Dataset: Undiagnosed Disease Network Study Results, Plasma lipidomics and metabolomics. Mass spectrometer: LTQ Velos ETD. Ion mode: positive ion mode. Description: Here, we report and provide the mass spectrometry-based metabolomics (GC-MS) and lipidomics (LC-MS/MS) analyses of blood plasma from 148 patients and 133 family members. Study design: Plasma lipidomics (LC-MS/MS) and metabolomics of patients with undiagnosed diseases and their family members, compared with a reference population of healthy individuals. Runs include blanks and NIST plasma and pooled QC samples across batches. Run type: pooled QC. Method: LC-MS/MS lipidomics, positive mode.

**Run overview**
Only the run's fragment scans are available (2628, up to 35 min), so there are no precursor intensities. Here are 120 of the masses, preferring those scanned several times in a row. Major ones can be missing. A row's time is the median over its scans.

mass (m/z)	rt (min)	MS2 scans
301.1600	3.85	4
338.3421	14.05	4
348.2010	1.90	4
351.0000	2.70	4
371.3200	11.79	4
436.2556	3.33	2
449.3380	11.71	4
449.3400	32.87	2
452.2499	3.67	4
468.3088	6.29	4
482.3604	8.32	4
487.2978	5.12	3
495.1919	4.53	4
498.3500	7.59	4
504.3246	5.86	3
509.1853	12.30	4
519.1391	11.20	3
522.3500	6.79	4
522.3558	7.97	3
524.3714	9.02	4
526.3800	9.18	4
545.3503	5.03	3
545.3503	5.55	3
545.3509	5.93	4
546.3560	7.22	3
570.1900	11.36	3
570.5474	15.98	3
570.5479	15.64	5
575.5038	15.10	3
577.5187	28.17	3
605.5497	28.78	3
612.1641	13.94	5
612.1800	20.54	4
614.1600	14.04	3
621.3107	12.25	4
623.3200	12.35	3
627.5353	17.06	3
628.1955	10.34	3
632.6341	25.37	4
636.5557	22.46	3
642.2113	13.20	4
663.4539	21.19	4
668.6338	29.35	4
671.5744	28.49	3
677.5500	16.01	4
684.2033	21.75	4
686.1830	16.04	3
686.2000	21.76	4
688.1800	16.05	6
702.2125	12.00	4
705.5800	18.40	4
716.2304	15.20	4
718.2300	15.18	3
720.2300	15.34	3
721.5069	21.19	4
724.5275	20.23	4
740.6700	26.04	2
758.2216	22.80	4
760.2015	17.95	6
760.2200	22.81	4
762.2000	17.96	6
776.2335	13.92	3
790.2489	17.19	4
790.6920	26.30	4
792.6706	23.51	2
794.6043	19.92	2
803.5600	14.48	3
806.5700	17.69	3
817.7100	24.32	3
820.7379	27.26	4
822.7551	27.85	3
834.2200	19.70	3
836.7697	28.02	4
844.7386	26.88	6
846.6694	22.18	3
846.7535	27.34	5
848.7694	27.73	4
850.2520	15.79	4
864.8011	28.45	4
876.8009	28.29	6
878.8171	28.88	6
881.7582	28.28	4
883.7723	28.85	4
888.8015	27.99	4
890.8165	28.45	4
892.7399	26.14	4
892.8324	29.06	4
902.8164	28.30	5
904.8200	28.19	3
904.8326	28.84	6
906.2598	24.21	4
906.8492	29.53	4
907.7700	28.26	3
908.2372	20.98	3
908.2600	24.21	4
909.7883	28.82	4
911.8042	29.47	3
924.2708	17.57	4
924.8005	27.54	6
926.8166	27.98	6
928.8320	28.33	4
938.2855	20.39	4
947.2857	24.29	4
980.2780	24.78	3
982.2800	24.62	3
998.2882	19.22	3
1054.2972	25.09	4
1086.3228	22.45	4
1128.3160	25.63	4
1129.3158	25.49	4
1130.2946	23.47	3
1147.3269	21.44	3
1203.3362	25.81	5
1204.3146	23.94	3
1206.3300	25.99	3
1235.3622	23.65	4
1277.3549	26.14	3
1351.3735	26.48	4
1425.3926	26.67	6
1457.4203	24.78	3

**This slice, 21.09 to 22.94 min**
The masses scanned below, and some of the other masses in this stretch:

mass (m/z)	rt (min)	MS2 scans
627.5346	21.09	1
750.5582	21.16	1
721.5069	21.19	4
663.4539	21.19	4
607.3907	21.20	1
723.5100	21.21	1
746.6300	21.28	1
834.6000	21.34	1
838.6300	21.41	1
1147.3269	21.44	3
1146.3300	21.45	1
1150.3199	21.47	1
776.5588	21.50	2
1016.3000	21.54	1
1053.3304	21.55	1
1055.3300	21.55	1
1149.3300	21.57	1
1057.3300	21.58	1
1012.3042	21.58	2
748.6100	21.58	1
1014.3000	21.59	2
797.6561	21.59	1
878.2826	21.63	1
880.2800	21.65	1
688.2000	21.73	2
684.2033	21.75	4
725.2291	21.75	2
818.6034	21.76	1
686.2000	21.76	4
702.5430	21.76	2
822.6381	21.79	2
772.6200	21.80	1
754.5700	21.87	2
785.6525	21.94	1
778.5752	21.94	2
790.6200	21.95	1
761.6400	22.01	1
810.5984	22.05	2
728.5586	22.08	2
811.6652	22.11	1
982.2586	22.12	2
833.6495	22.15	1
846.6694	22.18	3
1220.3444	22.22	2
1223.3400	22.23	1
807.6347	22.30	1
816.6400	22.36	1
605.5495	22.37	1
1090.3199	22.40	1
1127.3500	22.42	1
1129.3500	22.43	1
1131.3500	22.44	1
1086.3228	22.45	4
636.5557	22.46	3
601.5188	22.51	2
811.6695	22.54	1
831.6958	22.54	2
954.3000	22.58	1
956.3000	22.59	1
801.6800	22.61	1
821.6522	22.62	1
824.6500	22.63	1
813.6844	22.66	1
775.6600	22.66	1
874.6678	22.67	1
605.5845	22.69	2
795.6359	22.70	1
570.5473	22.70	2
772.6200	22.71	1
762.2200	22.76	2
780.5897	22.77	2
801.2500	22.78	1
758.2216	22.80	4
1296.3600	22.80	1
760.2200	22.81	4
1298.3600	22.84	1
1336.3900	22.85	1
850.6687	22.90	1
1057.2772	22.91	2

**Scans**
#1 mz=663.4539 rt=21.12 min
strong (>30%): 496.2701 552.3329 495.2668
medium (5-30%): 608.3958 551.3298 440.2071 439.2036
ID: Likely Tris(2,4-di-tert-butylphenyl)phosphate, CC(C)(C)c1ccc(OP(=O)(Oc2ccc(C(C)(C)C)cc2C(C)(C)C)Oc2ccc(C(C)(C)C)cc2C(C)(C)C)c(C(C)(C)C)c1 (C42H63O4P, [M+H]+).

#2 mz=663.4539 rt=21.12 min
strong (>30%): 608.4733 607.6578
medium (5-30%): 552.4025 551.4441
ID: The ion is C42H64O4P+. A better scan would help confirm this. Some main peaks are unassigned, so the spectrum may be mixed.

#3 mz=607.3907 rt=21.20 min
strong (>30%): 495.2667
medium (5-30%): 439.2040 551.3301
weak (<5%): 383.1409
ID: Neutral losses: C4H8 to 551.3301. Ion C38H56O4P+, likely [M+H]+ of C38H55O4P; structure open. Estimated probability 0.88. Class: Organic phosphoric acids and derivatives.
Chance of each structure for C38H55O4P [M+H]+: CC(C)(C)c1ccc(OP(=O)(Oc2ccc(C(C)(C)C)cc2C(C)(C)C)Oc2ccc(C(C)(C)C)cc2C(C)(C)C)cc1 (in silico), p=16% | (2-tert-butylphenyl) bis(2,4-ditert-butylphenyl) phosphate, CC(C)(C)c1ccc(OP(=O)(Oc2ccccc2C(C)(C)C)Oc2ccc(C(C)(C)C)cc2C(C)(C)C)c(C(C)(C)C)c1, p=4% | none of these, p=80%

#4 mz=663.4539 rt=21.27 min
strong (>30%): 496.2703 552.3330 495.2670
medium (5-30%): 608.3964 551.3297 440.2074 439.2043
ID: Likely Tris(2,4-di-tert-butylphenyl)phosphate, CC(C)(C)c1ccc(OP(=O)(Oc2ccc(C(C)(C)C)cc2C(C)(C)C)Oc2ccc(C(C)(C)C)cc2C(C)(C)C)c(C(C)(C)C)c1 (C42H63O4P, [M+H]+).

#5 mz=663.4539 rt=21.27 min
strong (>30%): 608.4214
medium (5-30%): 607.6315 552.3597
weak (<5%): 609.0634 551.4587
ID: The ion is C42H64O4P+. A better scan would help confirm this.

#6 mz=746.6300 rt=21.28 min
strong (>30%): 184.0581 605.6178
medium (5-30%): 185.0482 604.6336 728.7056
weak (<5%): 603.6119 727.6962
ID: Tentative composition C42H86N2O6P+. What was isolated is the M+1 isotope of that ion.

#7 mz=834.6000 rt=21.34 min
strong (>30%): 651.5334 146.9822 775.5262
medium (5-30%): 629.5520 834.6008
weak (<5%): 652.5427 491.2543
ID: Neutral losses: C3H9N to 775.5262. Tentative composition C46H86NNaO8P+. Estimated probability 0.59.

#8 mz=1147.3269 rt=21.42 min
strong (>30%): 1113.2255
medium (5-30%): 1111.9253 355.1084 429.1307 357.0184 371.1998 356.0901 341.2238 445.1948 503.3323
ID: Tentative composition C54H60NaO26+. Some main peaks are unassigned, so the spectrum may be mixed.

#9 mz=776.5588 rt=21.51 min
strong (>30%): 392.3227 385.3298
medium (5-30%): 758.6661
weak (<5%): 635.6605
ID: The ion is C45H79NO7P+. A better scan would help confirm this. Estimated probability 0.98.

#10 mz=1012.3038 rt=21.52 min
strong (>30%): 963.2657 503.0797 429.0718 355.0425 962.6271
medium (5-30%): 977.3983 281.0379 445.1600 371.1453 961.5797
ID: Reads as siloxane background ion. A better scan would help confirm this. Estimated probability 0.93.

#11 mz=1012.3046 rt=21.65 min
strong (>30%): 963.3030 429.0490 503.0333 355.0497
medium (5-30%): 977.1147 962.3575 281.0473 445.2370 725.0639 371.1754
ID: Reads as siloxane background ion. A better scan would help confirm this. Estimated probability 0.93.

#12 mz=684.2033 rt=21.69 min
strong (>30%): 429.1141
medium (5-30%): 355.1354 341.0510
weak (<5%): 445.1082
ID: Reads as siloxane background ion. A better scan would help confirm this. Estimated probability 0.93.

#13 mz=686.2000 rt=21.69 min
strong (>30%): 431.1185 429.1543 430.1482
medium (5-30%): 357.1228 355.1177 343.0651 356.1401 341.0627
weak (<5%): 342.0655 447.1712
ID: Reads as siloxane background ion. A better scan would help confirm this. Estimated probability 0.93.

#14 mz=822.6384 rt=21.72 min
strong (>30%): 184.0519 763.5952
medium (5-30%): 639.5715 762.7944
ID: Probably PC O-40:5, C48H88NO7P, as [M+H]+. A better scan would help confirm this. Estimated probability 0.73.

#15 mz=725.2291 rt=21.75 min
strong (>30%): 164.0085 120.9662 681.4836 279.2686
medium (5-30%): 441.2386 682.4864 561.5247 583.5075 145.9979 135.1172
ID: Tentative composition C33H41O18+. A better scan would help confirm this. Some main peaks are unassigned, so the spectrum may be mixed.

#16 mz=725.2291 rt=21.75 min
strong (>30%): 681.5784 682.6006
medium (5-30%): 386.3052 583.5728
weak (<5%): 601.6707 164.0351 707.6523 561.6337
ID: Tentative composition C33H41O18+. A better scan would help confirm this. Some main peaks are unassigned, so the spectrum may be mixed.

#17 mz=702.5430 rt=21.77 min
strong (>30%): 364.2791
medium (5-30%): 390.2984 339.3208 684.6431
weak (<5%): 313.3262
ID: Tentative composition C39H77NO7P+. A better scan would help confirm this.

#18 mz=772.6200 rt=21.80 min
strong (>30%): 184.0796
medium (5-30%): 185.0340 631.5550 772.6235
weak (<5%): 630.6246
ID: Tentative composition C44H87NO7P+. A better scan would help confirm this. Some main peaks are unassigned, so the spectrum may be mixed.

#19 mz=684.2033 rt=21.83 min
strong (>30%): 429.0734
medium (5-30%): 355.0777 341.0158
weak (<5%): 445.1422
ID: Reads as siloxane background ion. A better scan would help confirm this. Estimated probability 0.93.

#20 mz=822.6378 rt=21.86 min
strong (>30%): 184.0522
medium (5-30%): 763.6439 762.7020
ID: Probably PC O-40:5, C48H88NO7P, as [M+H]+. A better scan would help confirm this. Estimated probability 0.82.

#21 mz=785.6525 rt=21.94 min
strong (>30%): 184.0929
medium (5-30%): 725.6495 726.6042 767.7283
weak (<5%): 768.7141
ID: Tentative composition C45H90N2O6P+. A better scan would help confirm this.

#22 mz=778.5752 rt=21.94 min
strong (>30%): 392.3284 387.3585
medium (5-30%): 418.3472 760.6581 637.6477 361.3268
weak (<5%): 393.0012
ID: The ion is C45H81NO7P+. A better scan would help confirm this. Estimated probability 0.98.

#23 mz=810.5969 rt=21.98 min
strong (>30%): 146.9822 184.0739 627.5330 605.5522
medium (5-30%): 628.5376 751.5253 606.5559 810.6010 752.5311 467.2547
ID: Neutral losses: C3H9N to 751.5253. The ion is C44H86NNaO8P+. A better scan would help confirm this. Estimated probability 0.90.

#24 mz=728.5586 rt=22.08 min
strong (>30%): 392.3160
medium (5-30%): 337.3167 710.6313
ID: Tentative composition C41H79NO7P+. A better scan would help confirm this. Estimated probability 0.80.

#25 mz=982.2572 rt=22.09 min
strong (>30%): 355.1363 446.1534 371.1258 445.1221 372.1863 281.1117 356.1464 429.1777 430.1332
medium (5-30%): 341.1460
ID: Reads as siloxane background ion. A better scan would help confirm this. Estimated probability 0.93.

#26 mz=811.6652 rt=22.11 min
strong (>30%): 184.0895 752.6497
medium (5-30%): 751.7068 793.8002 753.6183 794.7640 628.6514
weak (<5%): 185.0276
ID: Probably SM 42:3;O2, C47H91N2O6P, as [M+H]+. A better scan would help confirm this. Estimated probability 0.72.

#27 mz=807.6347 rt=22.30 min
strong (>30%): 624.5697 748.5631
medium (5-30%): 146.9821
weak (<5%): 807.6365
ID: Neutral losses: C3H9N to 748.5631. Tentatively the lipid SM 40:2;O2 (C45H89N2O6P, [M+Na]+). Estimated probability 0.51.

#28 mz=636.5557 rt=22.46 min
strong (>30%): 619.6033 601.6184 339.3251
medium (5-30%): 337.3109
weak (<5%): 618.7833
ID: Tentative composition C39H74NO5+. A better scan would help confirm this. Some main peaks are unassigned, so the spectrum may be mixed.

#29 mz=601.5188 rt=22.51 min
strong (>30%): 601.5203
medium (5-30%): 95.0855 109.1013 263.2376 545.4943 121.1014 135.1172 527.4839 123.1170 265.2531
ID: Tentative composition C39H69O4+. Estimated probability 0.85.

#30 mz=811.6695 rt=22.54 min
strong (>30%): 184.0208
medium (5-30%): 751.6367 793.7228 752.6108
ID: Tentative composition C47H92N2O6P+. A better scan would help confirm this. Some main peaks are unassigned, so the spectrum may be mixed.

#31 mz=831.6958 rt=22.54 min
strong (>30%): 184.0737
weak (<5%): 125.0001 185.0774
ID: Ion C47H96N2O7P+, likely [M+H]+ of C47H95N2O7P; structure open. Estimated probability 0.85.

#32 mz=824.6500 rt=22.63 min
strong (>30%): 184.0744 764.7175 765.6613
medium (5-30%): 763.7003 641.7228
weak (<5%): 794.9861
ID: Lipid: PC O-40:4 (C48H90NO7P, [M+H]+).

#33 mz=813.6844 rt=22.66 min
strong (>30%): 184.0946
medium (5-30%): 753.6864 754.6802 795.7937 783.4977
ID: Tentative composition C47H94N2O6P+. A better scan would help confirm this.

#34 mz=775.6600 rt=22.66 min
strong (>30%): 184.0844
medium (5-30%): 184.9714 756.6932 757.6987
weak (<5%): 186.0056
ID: Tentatively the lipid PE-Cer 42:1;O2 (C44H89N2O6P, [M+H]+). What was isolated is the M+2 isotope of that ion. Estimated probability 0.62.

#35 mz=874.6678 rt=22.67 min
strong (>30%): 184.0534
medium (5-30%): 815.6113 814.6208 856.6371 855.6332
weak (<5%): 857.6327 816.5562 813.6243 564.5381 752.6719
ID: Ion C52H93NO7P+, likely [M+H]+ of C52H92NO7P; structure open. Estimated probability 0.91. Class: Glycerophospholipids. A better scan would help confirm this.

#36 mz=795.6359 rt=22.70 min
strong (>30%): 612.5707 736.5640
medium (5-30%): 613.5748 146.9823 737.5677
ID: Neutral losses: C3H9N to 736.5640. Ion C44H89N2NaO6P+, likely [M+Na]+ of C44H89N2O6P; structure open. Estimated probability 0.78.

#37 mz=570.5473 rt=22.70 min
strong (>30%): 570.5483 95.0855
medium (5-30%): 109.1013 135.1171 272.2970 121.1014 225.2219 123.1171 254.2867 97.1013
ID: By mass alone: 135.1171 C10H15+, 123.1171 C9H15+, 121.1014 C9H13+, 109.1013 C8H13+, 95.0855 C7H11+. Ranked ion formulas (unconfirmed): C35H72NO4+ 0.46. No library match.

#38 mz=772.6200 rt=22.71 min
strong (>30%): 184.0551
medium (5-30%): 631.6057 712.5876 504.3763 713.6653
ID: Tentative composition C44H87NO7P+. A better scan would help confirm this. Some main peaks are unassigned, so the spectrum may be mixed.

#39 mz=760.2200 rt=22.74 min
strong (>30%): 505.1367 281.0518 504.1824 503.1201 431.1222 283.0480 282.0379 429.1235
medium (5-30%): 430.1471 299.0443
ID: Reads as siloxane background ion. A better scan would help confirm this. Estimated probability 0.93.

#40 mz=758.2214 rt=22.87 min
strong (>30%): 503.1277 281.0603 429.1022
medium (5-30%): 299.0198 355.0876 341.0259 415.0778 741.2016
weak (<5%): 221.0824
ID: Reads as siloxane background ion. A better scan would help confirm this. Estimated probability 0.93.

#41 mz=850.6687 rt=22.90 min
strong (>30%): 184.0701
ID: Tentative composition C50H93NO7P+.

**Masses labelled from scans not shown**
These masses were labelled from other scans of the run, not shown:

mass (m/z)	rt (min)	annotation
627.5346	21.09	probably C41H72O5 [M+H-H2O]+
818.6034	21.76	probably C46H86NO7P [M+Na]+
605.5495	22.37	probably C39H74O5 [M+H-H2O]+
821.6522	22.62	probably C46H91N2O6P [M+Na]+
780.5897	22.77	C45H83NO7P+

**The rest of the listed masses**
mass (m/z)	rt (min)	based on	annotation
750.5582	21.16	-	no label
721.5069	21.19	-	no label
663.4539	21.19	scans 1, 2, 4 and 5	likely Tris(2,4-di-tert-butylphenyl)phosphate, C42H63O4P [M+H]+, usually a lab contaminant
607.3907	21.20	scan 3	probably C38H55O4P [M+H]+
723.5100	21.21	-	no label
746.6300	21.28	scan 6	perhaps an isotope peak of C42H86N2O6P+
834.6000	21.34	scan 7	tentatively C46H86NNaO8P+
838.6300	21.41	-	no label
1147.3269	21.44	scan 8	tentatively C54H60NaO26+ (the spectrum may be mixed)
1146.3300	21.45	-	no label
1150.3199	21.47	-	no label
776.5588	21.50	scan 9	probably C45H79NO7P+
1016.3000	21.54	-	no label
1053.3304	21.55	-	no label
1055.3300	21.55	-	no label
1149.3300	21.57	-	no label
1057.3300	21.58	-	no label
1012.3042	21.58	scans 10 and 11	probably a siloxane background ion
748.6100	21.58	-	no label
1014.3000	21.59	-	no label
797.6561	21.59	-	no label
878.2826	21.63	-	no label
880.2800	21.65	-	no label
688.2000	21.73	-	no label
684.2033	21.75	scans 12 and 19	probably a siloxane background ion
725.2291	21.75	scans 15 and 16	tentatively C33H41O18+ (the spectrum may be mixed)
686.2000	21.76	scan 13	probably a siloxane background ion
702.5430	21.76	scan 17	tentatively C39H77NO7P+
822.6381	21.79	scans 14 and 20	likely PC O-40:5, C48H88NO7P [M+H]+
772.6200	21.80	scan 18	tentatively C44H87NO7P+ (the spectrum may be mixed)
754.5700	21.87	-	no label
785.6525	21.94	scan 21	tentatively C45H90N2O6P+
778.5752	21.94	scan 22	probably C45H81NO7P+
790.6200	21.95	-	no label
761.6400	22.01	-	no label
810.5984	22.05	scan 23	probably C44H86NNaO8P+
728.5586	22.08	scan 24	tentatively C41H79NO7P+
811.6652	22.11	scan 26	likely SM 42:3;O2, C47H91N2O6P [M+H]+
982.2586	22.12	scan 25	probably a siloxane background ion
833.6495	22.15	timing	probably [M+Na]+ of the molecule that gives 811.6652 (likely SM 42:3;O2)
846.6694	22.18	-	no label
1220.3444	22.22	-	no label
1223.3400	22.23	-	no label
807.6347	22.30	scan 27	tentatively SM 40:2;O2, C45H89N2O6P [M+Na]+
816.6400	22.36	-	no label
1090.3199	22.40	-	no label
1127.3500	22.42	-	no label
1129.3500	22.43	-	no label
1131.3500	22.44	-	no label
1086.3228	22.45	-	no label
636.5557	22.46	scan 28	tentatively C39H74NO5+ (the spectrum may be mixed)
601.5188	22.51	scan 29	tentatively C39H69O4+
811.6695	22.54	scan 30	tentatively C47H92N2O6P+ (the spectrum may be mixed)
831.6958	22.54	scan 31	probably C47H95N2O7P [M+H]+
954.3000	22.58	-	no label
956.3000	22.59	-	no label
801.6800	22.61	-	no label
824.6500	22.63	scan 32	PC O-40:4, C48H90NO7P [M+H]+
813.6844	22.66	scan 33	tentatively C47H94N2O6P+
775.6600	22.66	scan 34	perhaps an isotope peak of C44H90N2O6P+
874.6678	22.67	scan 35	probably C52H92NO7P [M+H]+
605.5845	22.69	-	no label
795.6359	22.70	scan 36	probably C44H89N2O6P [M+Na]+
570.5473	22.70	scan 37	no label
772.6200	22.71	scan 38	tentatively C44H87NO7P+ (the spectrum may be mixed)
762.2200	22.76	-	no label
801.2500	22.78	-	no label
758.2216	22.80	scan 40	probably a siloxane background ion
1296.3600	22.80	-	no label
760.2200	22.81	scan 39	probably a siloxane background ion
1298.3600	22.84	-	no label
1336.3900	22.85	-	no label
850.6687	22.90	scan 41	tentatively C50H93NO7P+
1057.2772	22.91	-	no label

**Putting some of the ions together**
- At 22.11 min, 2 masses probably come from one molecule, likely SM 42:3;O2 (C47H91N2O6P): 811.6652 [M+H]+ and 833.6495 [M+Na]+.